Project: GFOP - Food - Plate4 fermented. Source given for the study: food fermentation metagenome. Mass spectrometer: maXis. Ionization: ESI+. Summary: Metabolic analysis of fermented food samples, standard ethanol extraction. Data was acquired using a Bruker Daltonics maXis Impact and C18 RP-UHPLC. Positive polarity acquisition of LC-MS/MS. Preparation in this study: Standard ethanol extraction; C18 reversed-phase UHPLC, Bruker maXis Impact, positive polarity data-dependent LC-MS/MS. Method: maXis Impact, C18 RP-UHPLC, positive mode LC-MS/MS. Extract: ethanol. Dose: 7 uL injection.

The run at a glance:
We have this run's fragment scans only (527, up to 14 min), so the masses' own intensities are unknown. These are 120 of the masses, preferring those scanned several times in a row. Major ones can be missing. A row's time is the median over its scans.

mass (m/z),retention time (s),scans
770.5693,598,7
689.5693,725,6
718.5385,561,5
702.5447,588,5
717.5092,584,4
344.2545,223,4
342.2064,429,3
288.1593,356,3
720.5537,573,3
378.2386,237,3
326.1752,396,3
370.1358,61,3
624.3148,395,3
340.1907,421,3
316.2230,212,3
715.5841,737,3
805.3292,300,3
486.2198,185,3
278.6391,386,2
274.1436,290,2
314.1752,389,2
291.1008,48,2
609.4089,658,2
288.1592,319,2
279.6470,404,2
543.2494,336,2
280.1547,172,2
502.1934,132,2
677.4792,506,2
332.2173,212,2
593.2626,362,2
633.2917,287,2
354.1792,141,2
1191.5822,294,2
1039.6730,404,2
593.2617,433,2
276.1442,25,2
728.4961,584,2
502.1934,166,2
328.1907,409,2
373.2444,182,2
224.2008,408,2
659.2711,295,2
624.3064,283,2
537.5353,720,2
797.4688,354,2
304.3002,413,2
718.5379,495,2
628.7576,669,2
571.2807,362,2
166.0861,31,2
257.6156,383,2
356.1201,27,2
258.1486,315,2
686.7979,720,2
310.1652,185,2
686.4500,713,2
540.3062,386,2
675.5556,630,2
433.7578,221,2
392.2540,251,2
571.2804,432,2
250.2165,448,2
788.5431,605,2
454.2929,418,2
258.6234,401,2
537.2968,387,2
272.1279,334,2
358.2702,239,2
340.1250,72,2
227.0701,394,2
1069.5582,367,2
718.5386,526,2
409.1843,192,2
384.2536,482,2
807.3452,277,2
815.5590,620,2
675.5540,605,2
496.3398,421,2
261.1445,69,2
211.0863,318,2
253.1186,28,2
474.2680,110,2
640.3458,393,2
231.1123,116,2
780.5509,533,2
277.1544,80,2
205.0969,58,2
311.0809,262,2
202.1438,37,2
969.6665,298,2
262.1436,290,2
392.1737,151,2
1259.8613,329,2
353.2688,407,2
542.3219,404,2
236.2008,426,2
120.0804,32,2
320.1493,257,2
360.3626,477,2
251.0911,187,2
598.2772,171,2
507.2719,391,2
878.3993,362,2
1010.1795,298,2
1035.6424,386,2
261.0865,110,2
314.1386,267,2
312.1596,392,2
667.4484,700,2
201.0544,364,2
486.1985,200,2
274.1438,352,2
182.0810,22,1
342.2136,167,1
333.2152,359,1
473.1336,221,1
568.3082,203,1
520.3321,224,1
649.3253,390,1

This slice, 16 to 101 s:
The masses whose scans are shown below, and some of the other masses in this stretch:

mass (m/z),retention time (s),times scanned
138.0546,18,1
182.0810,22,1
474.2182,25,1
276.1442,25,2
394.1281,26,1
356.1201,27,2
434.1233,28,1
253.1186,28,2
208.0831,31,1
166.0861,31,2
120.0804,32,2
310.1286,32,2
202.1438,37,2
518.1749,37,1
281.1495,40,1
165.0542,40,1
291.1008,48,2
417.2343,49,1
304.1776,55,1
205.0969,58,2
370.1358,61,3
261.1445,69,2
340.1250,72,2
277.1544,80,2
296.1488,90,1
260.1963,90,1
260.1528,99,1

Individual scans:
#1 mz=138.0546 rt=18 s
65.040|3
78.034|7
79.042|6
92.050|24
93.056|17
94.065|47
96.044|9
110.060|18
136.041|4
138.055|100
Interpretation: Ion formula C7H8NO2+; adduct and structure open. Likely class: Pyridines and derivatives.
Peak assignments: m/z 78.034 C5H4N+ loss of C2H4O2; m/z 79.042 C5H5N+•; m/z 92.050 C6H6N+ loss of CH2O2; m/z 93.056 C6H7N+•; m/z 94.065 C6H8N+ loss of CO2; m/z 96.044 C5H6NO+ loss of C2H2O; m/z 110.060 C6H8NO+ loss of CO; m/z 138.055 C7H8NO2+ precursor

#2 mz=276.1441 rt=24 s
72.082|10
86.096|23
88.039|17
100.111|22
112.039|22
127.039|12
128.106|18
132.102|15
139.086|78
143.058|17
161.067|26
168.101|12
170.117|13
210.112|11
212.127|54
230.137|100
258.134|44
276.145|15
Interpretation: Ion formula C12H22NO6+; adduct and structure open.

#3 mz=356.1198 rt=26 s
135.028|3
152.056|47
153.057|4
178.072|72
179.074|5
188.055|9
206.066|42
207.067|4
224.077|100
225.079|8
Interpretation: Ion C13H18N5O7+, likely [M+H]+ of C13H17N5O7; structure open. Likely class: Purine nucleosides.
Peak assignments: m/z 152.056 C5H6N5O+; m/z 178.072 C7H8N5O+ loss of C6H10O6; m/z 188.055 C7H10NO5+ loss of C6H8N4O2; m/z 206.066 C8H8N5O2+ loss of C5H10O5; m/z 224.077 C8H10N5O3+ loss of C5H8O4
Candidates for C13H17N5O7 [M+H]+, with the chance of each: CC(Nc1nc(O)c2ncn(C3OC(CO)C(O)C3O)c2n1)C(=O)O: 0.24; O=C(O)CCNc1nc2c(ncn2C2OC(CO)C(O)C2O)c(=O)[nH]1: 0.04; CC(=O)C(O)Nc1nc2c(ncn2C2OC(CO)C(O)C2O)c(=O)[nH]1 (in silico): 0.04; none of these: 0.68

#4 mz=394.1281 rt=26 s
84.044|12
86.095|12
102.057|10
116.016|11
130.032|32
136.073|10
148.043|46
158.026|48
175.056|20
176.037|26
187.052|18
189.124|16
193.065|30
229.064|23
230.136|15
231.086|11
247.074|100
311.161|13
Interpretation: Ion formula probably C14H24N3O8S+.
Peak assignments: m/z 84.044 C4H6NO+; m/z 86.095 C5H12N+; m/z 116.016 C4H6NOS+; m/z 130.032 C5H8NOS+; m/z 148.043 C5H10NO2S+; m/z 158.026 C6H8NO2S+; m/z 175.056 C11H11S+; m/z 176.037 C6H10NO3S+; m/z 187.052 C7H11N2O2S+; m/z 229.064 C9H13N2O3S+ loss of C5H11NO5; m/z 231.086 C10H15O6+ loss of C4H9N3O2S; m/z 247.074 C9H15N2O4S+ loss of C5H9NO4
Candidates for C14H23N3O8S [M+H]+, with the chance of each: CC(O)C(=O)NC(CS)C(=O)NC(C)C(=O)NC(CCC(=O)O)C(=O)O (in silico): 0.08; COC(=O)CNC(=O)C(CSC(=O)C(C)O)NC(=O)C(N)CCC(=O)O: 0.07; CC(O)C(=O)NC(CS)C(=O)NC(CCC(=O)O)C(=O)NC(C)C(=O)O (in silico): 0.05; none of these: 0.80

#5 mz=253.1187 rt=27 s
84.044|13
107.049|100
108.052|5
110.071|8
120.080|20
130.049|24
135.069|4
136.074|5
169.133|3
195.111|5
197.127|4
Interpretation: Ion C12H17N2O4+, likely [M+H]+ of C12H16N2O4; structure open. Likely class: Carboxylic acids and derivatives.
Peak assignments: m/z 84.044 C4H6NO+ loss of C8H11NO3; m/z 107.049 C7H7O+ loss of C5H10N2O3; m/z 120.080 C8H10N+ loss of C4H7NO4; m/z 130.049 C5H8NO3+ loss of C7H9NO; m/z 195.111 C10H15N2O2+ loss of C2H2O2
Candidates for C12H16N2O4 [M+H]+, with the chance of each: NC(CCC(=O)NCc1ccc(O)cc1)C(=O)O: 0.10; NC(=O)CCC(NCc1ccc(O)cc1)C(=O)O: 0.04; none of these: 0.86

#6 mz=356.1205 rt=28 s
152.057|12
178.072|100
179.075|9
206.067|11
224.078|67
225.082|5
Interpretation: Ion C13H18N5O7+, likely [M+H]+ of C13H17N5O7; structure open. Likely class: Purine nucleosides.
Peak assignments: m/z 152.057 C5H6N5O+; m/z 178.072 C7H8N5O+ loss of C6H10O6; m/z 206.067 C8H8N5O2+ loss of C5H10O5; m/z 224.078 C8H10N5O3+ loss of C5H8O4
Candidates for C13H17N5O7 [M+H]+, with the chance of each: CC(Nc1nc(O)c2ncn(C3OC(CO)C(O)C3O)c2n1)C(=O)O: 0.24; O=C(O)CCNc1nc2c(ncn2C2OC(CO)C(O)C2O)c(=O)[nH]1: 0.04; CC(=O)C(O)Nc1nc2c(ncn2C2OC(CO)C(O)C2O)c(=O)[nH]1 (in silico): 0.04; none of these: 0.68

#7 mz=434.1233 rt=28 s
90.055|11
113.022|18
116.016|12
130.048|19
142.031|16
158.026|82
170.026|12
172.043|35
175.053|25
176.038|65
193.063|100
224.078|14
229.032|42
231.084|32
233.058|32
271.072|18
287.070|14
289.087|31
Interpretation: Small ions: 90.055 C3H8NO2+. No confident formula. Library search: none.

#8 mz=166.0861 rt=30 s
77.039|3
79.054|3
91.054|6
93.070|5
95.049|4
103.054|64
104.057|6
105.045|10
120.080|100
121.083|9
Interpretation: Phenylalanine, C9H11NO2, [M+H]+, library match (level 2). SMILES NC(Cc1ccccc1)C(=O)O Isomers are not excluded. Class: Organic acids and derivatives > Carboxylic acids and derivatives.
Peak assignments: m/z 79.054 C6H7+ loss of C3H5NO2; m/z 91.054 C7H7+ benzyl/tropylium; m/z 93.070 C7H9+ loss of C2H3NO2; m/z 95.049 C6H7O+ loss of C3H5NO; m/z 103.054 C8H7+ loss of CH5NO2; m/z 120.080 C8H10N+ phenylalanine immonium

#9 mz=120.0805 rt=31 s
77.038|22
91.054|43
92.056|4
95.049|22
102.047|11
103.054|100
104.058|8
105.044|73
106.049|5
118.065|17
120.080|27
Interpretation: Ion formula C8H10N+; adduct and structure open. Possibly formed in the source.
Peak assignments: m/z 77.038 C6H5+ loss of C2H5N; m/z 91.054 C7H7+ loss of CH3N; m/z 102.047 C8H6+•; m/z 103.054 C8H7+ loss of NH3; m/z 120.080 C8H10N+ precursor

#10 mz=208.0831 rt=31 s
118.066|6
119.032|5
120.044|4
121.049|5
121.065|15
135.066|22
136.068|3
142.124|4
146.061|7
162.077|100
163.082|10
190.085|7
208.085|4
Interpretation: Ion formula probably C8H10N5O2+. This ion alone may not settle the call.
Peak assignments: m/z 135.066 C6H7N4+ loss of C2H3NO2; m/z 162.077 C7H8N5+ loss of CH2O2

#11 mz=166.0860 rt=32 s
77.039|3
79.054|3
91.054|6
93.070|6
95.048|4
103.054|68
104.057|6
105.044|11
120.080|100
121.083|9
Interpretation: Neutral formula C9H11NO2 ([M+H]+); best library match Phenylalanine, SMILES OC(=O)C(N)Cc1ccccc1. Compound class: Organic acids and derivatives > Carboxylic acids and derivatives.
Peak assignments: m/z 79.054 C6H7+ loss of C3H5NO2; m/z 91.054 C7H7+ benzyl/tropylium; m/z 93.070 C7H9+ loss of C2H3NO2; m/z 95.048 C6H7O+ loss of C3H5NO; m/z 103.054 C8H7+ loss of CH5NO2; m/z 120.080 C8H10N+ phenylalanine immonium

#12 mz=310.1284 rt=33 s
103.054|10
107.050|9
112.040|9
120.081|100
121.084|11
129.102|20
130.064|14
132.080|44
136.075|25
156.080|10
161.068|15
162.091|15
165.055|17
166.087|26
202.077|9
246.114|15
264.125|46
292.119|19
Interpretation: Ion formula C15H20NO6+; adduct and structure open.
Peak assignments: m/z 103.054 C8H7+; m/z 107.050 C7H7O+; m/z 112.040 C5H6NO2+ loss of C10H14O4; m/z 120.081 C8H10N+ loss of C7H10O6; m/z 130.064 C9H8N+ loss of C6H12O6; m/z 132.080 C9H10N+ loss of C6H10O6; m/z 136.075 C8H10NO+ loss of C7H10O5; m/z 156.080 C11H10N+ loss of C4H10O6; m/z 162.091 C10H12NO+ loss of C5H8O5; m/z 165.055 C9H9O3+ loss of C6H11NO3

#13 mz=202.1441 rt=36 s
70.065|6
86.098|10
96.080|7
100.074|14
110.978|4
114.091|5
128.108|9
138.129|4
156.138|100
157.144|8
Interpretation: Ion C10H20NO3+, likely [M+H]+ of C10H19NO3; structure open. Likely class: Carboxylic acids and derivatives.
Peak assignments: m/z 70.065 C4H8N+ loss of C6H12O3; m/z 96.080 C6H10N+ loss of C4H10O3; m/z 100.074 C5H10NO+ loss of C5H10O2; m/z 114.091 C6H12NO+ loss of C4H8O2; m/z 156.138 C9H18NO+ loss of CH2O2
Candidates for C10H19NO3 [M+H]+, with the chance of each: CC(=O)C(C)NC(CC(C)C)C(=O)O (in silico): 0.08; CCC(C)C(NC(C)C(C)=O)C(=O)O (in silico): 0.07; none of these: 0.85

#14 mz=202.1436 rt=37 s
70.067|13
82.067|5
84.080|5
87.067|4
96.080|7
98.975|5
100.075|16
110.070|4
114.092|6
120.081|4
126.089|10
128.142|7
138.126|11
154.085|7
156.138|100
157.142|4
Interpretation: Ion formula probably C10H20NO3+. This spectrum alone may not be enough to confirm it.
Peak assignments: m/z 84.080 C5H10N+ loss of C5H10O3; m/z 96.080 C6H10N+ loss of C4H10O3; m/z 100.075 C5H10NO+ loss of C5H10O2; m/z 120.081 C8H10N+; m/z 154.085 C8H12NO2+; m/z 156.138 C9H18NO+ loss of CH2O2
Candidates for C10H19NO3 [M+H]+, with the chance of each: CC(=O)C(C)NC(CC(C)C)C(=O)O (in silico): 0.12; 4-methyl-2-(2-oxobutylamino)pentanoic acid, CCC(=O)CNC(CC(C)C)C(=O)O: 0.05; none of these: 0.83

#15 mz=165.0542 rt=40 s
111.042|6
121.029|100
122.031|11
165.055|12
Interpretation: Ion formula C9H9O3+; adduct and structure open.
Peak assignments: m/z 121.029 C7H5O2+ loss of C2H4O; m/z 165.055 C9H9O3+ precursor

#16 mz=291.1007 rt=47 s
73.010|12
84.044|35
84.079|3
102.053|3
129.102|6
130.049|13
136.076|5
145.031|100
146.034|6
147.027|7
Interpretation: [M+H]+ of C11H18N2O5S. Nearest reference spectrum Glutamyl-S-allylcysteine, C=CCSCC(NC(=O)CCC(N)C(=O)O)C(=O)O; the fit is partial, so an isomer is as likely. Class: Carboxylic acids and derivatives.
Peak assignments: m/z 73.010 C3H5S+; m/z 84.044 C4H6NO+; m/z 130.049 C5H8NO3+ loss of C6H11NO2S; m/z 145.031 C6H9O2S+ loss of C5H10N2O3

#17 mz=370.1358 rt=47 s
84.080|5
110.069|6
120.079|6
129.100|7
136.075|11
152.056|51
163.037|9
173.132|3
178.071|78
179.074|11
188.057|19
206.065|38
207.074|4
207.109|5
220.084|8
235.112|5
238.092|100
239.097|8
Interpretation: Ion C14H20N5O7+, likely [M+H]+ of C14H19N5O7; structure open. Likely class: Purine nucleosides.
Peak assignments: m/z 84.080 C5H10N+; m/z 120.079 C8H10N+; m/z 136.075 C8H10NO+; m/z 152.056 C5H6N5O+; m/z 188.057 C8H6N5O+ loss of C6H14O6; m/z 206.065 C7H12NO6+ loss of C7H8N4O; m/z 207.109 C6H15N4O4+ loss of C8H5NO3; m/z 238.092 C9H12N5O3+ loss of C5H8O4
Candidates for C14H19N5O7 [M+H]+, with the chance of each: N2-(1-Methoxycarbonylethyl)guanosine, COC(=O)C(C)Nc1nc2c(ncn2C2OC(CO)C(O)C2O)c(=O)[nH]1: 0.16; none of these: 0.84

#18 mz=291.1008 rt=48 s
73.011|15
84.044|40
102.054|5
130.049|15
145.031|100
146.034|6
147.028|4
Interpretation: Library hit: Glutamyl-S-allylcysteine; C11H18N2O5S; [M+H]+; C=CCSCC(NC(=O)CCC(N)C(=O)O)C(=O)O. Compound class: Organic acids and derivatives / Carboxylic acids and derivatives.
Peak assignments: m/z 73.011 C3H5S+; m/z 84.044 C4H6NO+; m/z 130.049 C5H8NO3+ loss of C6H11NO2S; m/z 145.031 C6H9O2S+ loss of C5H10N2O3

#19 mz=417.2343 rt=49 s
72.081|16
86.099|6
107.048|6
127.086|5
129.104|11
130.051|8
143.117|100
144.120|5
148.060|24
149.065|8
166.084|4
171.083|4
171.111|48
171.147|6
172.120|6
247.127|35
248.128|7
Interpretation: Ion C18H33N4O7+, likely [M+H]+ of C18H32N4O7; structure open. Likely class: Polypeptides.
Peak assignments: m/z 72.081 C4H10N+; m/z 107.048 C7H7O+; m/z 127.086 C6H11N2O+; m/z 143.117 C7H15N2O+; m/z 148.060 C5H10NO4+; m/z 247.127 C10H19N2O5+ loss of C8H14N2O2

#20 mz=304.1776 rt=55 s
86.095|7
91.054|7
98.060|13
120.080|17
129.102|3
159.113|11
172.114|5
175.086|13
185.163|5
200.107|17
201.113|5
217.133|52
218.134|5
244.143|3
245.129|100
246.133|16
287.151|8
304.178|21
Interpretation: Ion formula C15H22N5O2+; adduct and structure open. Likely class: Carboxylic acids and derivatives.
Peak assignments: m/z 91.054 C7H7+; m/z 98.060 C5H8NO+; m/z 120.080 C8H10N+ loss of C7H12N4O2; m/z 159.113 C7H15N2O2+ loss of C8H7N3; m/z 175.086 C10H11N2O+ loss of C5H11N3O; m/z 200.107 C13H14NO+ loss of C2H8N4O; m/z 217.133 C13H17N2O+ loss of C2H5N3O; m/z 304.178 C15H22N5O2+ precursor

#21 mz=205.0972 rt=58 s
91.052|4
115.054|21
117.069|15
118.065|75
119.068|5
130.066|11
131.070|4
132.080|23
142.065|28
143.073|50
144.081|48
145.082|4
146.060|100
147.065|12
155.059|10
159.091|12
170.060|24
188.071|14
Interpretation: Level 2: Tryptophan | C11H12N2O2 | [M+H]+ | NC(Cc1c[nH]c2ccccc12)C(=O)O. Compound class: Organoheterocyclic compounds / Indoles and derivatives.
Peak assignments: m/z 115.054 C9H7+ loss of C2H6N2O2; m/z 117.069 C9H9+ loss of C2H4N2O2; m/z 118.065 C8H8N+ loss of C3H5NO2; m/z 132.080 C9H10N+ loss of C2H3NO2; m/z 142.065 C10H8N+ loss of CH5NO2; m/z 143.073 C10H9N+•; m/z 144.081 C10H10N+ loss of CH3NO2; m/z 146.060 C9H8NO+ loss of C2H5NO; m/z 159.091 C10H11N2+ tryptophan immonium; m/z 170.060 C11H8NO+ loss of H2O + NH3; m/z 188.071 C11H10NO2+ loss of NH3

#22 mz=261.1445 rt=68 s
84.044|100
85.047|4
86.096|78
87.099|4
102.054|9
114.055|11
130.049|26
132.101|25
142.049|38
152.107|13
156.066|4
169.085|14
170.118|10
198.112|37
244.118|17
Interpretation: gamma-Glutamylleucine, CC(C)CC(NC(=O)CCC(N)C(=O)O)C(=O)O or a close isomer (C11H20N2O5, [M+H]+). Likely class: Carboxylic acids and derivatives.
Peak assignments: m/z 84.044 C4H6NO+ loss of C7H15NO4; m/z 86.096 C5H12N+ loss of C6H9NO5; m/z 102.054 C4H8NO2+ loss of C7H13NO3; m/z 114.055 C5H8NO2+ loss of C6H13NO3; m/z 130.049 C5H8NO3+ loss of C6H13NO2; m/z 132.101 C6H14NO2+ loss of C5H7NO3; m/z 142.049 C6H8NO3+ loss of C5H13NO2; m/z 152.107 C9H14NO+ loss of C2H7NO4; m/z 169.085 C9H13O3+ loss of C2H8N2O2; m/z 170.118 C9H16NO2+ loss of C2H5NO3; m/z 198.112 C10H16NO3+ loss of CH5NO2; m/z 244.118 C11H18NO5+ loss of NH3
Candidates for C11H20N2O5 [M+H]+, with the chance of each: gamma-Glutamylleucine, CC(C)CC(NC(=O)CCC(N)C(=O)O)C(=O)O: 0.48; gamma-Glu-Ile, CCC(C)C(NC(=O)CCC(N)C(=O)O)C(=O)O: 0.05; CC(C)CC(NC(CCC(N)=O)C(=O)O)C(=O)O: 0.04; Glu-Leu, CC(C)CC(NC(=O)C(N)CCC(=O)O)C(=O)O: 0.03; none of these: 0.40

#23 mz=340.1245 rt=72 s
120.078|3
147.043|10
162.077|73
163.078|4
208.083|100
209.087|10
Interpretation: Ion C13H18N5O6+, likely [M+H]+ of C13H17N5O6; structure open. Likely class: Purine nucleosides.
Peak assignments: m/z 147.043 C9H7O2+ loss of C4H11N5O4; m/z 162.077 C7H8N5+ loss of C6H10O6; m/z 208.083 C8H10N5O2+ loss of C5H8O4
Candidates for C13H17N5O6 [M+H]+, with the chance of each: CC(Nc1ncnc2c1ncn2C1OC(CO)C(O)C1O)C(=O)O (in silico): 0.19; none of these: 0.81

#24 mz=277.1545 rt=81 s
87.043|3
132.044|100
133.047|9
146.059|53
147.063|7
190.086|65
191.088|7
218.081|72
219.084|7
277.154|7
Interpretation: Ion formula probably C15H21N2O3+.
Peak assignments: m/z 132.044 C8H6NO+ loss of C7H15NO2; m/z 146.059 C9H8NO+ loss of C6H13NO2; m/z 190.086 C11H12NO2+ loss of C4H9NO; m/z 218.081 C12H12NO3+ loss of C3H9N; m/z 277.154 C15H21N2O3+ precursor
Candidates for C15H21N2O3 [M]+, with the chance of each: C[N+](C)(C)CCOC(=O)CC1C(=O)Nc2ccccc21 (in silico): 0.13; none of these: 0.87

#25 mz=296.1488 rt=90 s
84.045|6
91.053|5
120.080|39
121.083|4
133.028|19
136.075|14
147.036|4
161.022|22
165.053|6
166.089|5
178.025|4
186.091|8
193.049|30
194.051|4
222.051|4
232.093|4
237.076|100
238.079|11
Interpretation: Tentatively COc1cc(C=CC(=O)OCC[N+](C)(C)C)cc(O)c1O (C15H22NO5, [M]+). Likely class: Cinnamic acids and derivatives.
Peak assignments: m/z 84.045 C4H6NO+; m/z 120.080 C8H10N+ loss of C7H12O5; m/z 133.028 C8H5O2+ loss of C7H17NO3; m/z 136.075 C8H10NO+ loss of C7H12O4; m/z 161.022 C9H5O3+; m/z 186.091 C12H12NO+; m/z 193.049 C10H9O4+ loss of C5H13NO; m/z 237.076 C12H13O5+ loss of C3H9N
Candidates for C15H22NO5 [M]+, with the chance of each: COc1cc(C=CC(=O)OCC[N+](C)(C)C)cc(O)c1O: 0.64; none of these: 0.36

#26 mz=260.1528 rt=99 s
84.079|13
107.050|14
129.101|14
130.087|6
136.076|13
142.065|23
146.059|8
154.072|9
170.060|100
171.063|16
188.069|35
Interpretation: No confident formula. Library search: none.

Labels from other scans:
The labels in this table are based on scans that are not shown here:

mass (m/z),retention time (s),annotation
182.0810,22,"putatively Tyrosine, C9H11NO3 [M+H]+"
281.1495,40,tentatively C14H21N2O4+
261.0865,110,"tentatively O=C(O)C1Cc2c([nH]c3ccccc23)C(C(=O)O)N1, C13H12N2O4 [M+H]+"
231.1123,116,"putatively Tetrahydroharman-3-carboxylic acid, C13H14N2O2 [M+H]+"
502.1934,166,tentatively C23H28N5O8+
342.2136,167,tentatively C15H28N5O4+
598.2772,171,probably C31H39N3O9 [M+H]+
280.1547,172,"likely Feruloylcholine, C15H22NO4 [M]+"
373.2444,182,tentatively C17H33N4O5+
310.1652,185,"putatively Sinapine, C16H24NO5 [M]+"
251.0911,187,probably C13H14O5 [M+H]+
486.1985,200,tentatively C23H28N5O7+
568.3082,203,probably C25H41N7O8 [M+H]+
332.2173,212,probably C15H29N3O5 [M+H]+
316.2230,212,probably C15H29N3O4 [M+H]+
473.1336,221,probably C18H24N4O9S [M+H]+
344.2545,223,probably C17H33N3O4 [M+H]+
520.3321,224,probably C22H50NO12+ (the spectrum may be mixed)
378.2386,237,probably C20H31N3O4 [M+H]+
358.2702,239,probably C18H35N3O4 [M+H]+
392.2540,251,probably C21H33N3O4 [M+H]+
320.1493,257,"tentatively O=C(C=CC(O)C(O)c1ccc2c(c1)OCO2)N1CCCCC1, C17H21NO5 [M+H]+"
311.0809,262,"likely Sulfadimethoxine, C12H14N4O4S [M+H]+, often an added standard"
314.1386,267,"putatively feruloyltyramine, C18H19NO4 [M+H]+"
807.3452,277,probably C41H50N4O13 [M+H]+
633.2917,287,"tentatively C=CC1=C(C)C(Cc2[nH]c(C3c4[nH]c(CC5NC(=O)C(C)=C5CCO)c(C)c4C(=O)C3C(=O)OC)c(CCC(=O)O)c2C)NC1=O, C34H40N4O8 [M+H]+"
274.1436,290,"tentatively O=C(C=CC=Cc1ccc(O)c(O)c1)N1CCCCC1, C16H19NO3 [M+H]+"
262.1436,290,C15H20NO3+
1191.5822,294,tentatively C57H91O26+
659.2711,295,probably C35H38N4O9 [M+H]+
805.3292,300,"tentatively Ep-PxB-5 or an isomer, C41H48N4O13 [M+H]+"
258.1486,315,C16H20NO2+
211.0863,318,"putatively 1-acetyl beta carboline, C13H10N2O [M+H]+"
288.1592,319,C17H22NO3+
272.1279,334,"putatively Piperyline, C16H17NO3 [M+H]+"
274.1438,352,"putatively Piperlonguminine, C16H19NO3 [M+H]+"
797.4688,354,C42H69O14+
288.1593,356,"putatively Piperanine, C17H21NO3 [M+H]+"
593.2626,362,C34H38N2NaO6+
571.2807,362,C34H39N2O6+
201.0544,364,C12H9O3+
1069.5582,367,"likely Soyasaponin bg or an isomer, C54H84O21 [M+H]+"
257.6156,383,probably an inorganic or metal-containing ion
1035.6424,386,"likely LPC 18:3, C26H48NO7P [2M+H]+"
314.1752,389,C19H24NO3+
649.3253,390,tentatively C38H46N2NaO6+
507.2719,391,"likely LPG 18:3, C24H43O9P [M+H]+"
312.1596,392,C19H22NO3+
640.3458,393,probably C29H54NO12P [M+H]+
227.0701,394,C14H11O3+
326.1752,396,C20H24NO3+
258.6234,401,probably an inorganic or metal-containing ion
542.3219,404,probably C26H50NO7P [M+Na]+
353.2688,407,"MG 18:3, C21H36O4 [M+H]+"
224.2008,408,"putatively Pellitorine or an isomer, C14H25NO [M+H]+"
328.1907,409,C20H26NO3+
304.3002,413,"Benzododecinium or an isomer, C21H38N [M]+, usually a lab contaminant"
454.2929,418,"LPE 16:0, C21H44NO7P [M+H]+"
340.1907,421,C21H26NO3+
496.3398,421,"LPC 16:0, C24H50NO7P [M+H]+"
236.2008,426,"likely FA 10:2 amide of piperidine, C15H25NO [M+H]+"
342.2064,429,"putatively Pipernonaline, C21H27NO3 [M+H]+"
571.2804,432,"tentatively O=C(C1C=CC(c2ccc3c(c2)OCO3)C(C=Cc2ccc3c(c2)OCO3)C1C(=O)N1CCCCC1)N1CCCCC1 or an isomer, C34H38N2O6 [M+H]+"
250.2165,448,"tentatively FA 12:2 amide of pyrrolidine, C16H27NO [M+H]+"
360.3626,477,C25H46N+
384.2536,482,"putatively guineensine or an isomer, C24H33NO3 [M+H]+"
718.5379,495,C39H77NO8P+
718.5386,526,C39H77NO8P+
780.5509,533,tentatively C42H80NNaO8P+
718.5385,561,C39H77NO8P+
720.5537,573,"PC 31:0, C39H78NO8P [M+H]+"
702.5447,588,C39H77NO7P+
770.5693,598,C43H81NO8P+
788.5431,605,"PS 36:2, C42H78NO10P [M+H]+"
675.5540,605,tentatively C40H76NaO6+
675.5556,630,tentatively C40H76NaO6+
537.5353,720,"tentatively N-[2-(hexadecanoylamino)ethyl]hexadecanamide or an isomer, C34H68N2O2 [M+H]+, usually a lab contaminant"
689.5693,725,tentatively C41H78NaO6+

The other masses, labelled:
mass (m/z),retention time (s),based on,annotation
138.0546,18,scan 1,C7H8NO2+
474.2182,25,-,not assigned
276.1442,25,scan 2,probably C12H22NO6+
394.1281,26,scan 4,tentatively C14H24N3O8S+
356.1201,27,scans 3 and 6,probably C13H17N5O7 [M+H]+
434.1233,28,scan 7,not assigned
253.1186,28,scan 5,probably C12H16N2O4 [M+H]+
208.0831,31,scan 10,tentatively C8H10N5O2+
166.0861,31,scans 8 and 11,"putatively Phenylalanine, C9H11NO2 [M+H]+"
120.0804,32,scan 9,C8H10N+
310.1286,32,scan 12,C15H20NO6+
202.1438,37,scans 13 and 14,probably C10H19NO3 [M+H]+
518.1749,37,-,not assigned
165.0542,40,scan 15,C9H9O3+
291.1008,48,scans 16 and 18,"putatively Glutamyl-S-allylcysteine, C11H18N2O5S [M+H]+"
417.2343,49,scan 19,probably C18H32N4O7 [M+H]+
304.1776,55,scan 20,C15H22N5O2+
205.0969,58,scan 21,"putatively Tryptophan, C11H12N2O2 [M+H]+"
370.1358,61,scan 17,probably C14H19N5O7 [M+H]+
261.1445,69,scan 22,"gamma-Glutamylleucine or an isomer, C11H20N2O5 [M+H]+"
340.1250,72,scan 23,probably C13H17N5O6 [M+H]+
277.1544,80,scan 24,tentatively C15H21N2O3+
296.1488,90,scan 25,"tentatively COc1cc(C=CC(=O)OCC[N+](C)(C)C)cc(O)c1O, C15H22NO5 [M]+"
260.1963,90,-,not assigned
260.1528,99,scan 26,not assigned
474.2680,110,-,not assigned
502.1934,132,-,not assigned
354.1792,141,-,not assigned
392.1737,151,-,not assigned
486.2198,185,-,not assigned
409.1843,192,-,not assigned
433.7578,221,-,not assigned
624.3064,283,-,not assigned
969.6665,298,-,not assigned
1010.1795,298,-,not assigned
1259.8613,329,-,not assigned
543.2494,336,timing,probably [2M+H]+ of the molecule that gives 272.1279 (putatively Piperyline)
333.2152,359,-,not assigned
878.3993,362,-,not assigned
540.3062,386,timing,probably [M+Na]+ of the molecule that gives 1035.6424 (likely LPC 18:3)
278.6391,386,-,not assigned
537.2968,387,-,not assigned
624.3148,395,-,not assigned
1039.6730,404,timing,probably [2M+H]+ of the molecule that gives 542.3219 (C26H50NO7P)
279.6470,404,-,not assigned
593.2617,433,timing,probably [M+Na]+ of the molecule that gives 571.2804 (C34H38N2O6)
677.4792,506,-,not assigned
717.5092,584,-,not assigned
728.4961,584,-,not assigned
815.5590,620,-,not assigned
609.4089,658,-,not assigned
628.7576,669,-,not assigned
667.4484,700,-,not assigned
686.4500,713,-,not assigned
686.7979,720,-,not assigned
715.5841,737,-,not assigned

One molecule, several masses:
- At 334 s, 2 masses probably come from one molecule, putatively Piperyline (C16H17NO3): 272.1279 [M+H]+ and 543.2494 [2M+H]+.
- At 386 s, 2 masses probably come from one molecule, likely LPC 18:3 (C26H48NO7P): 1035.6424 [2M+H]+ and 540.3062 [M+Na]+.
- At 404 s, 2 masses probably come from one molecule, C26H50NO7P: 542.3219 [M+Na]+ and 1039.6730 [2M+H]+.
- At 432 s, 2 masses probably come from one molecule, tentatively O=C(C1C=CC(c2ccc3c(c2)OCO3)C(C=Cc2ccc3c(c2)OCO3)C1C(=O)N1CCCCC1)N1CCCCC1 or an isomer (C34H38N2O6): 571.2804 [M+H]+ and 593.2617 [M+Na]+.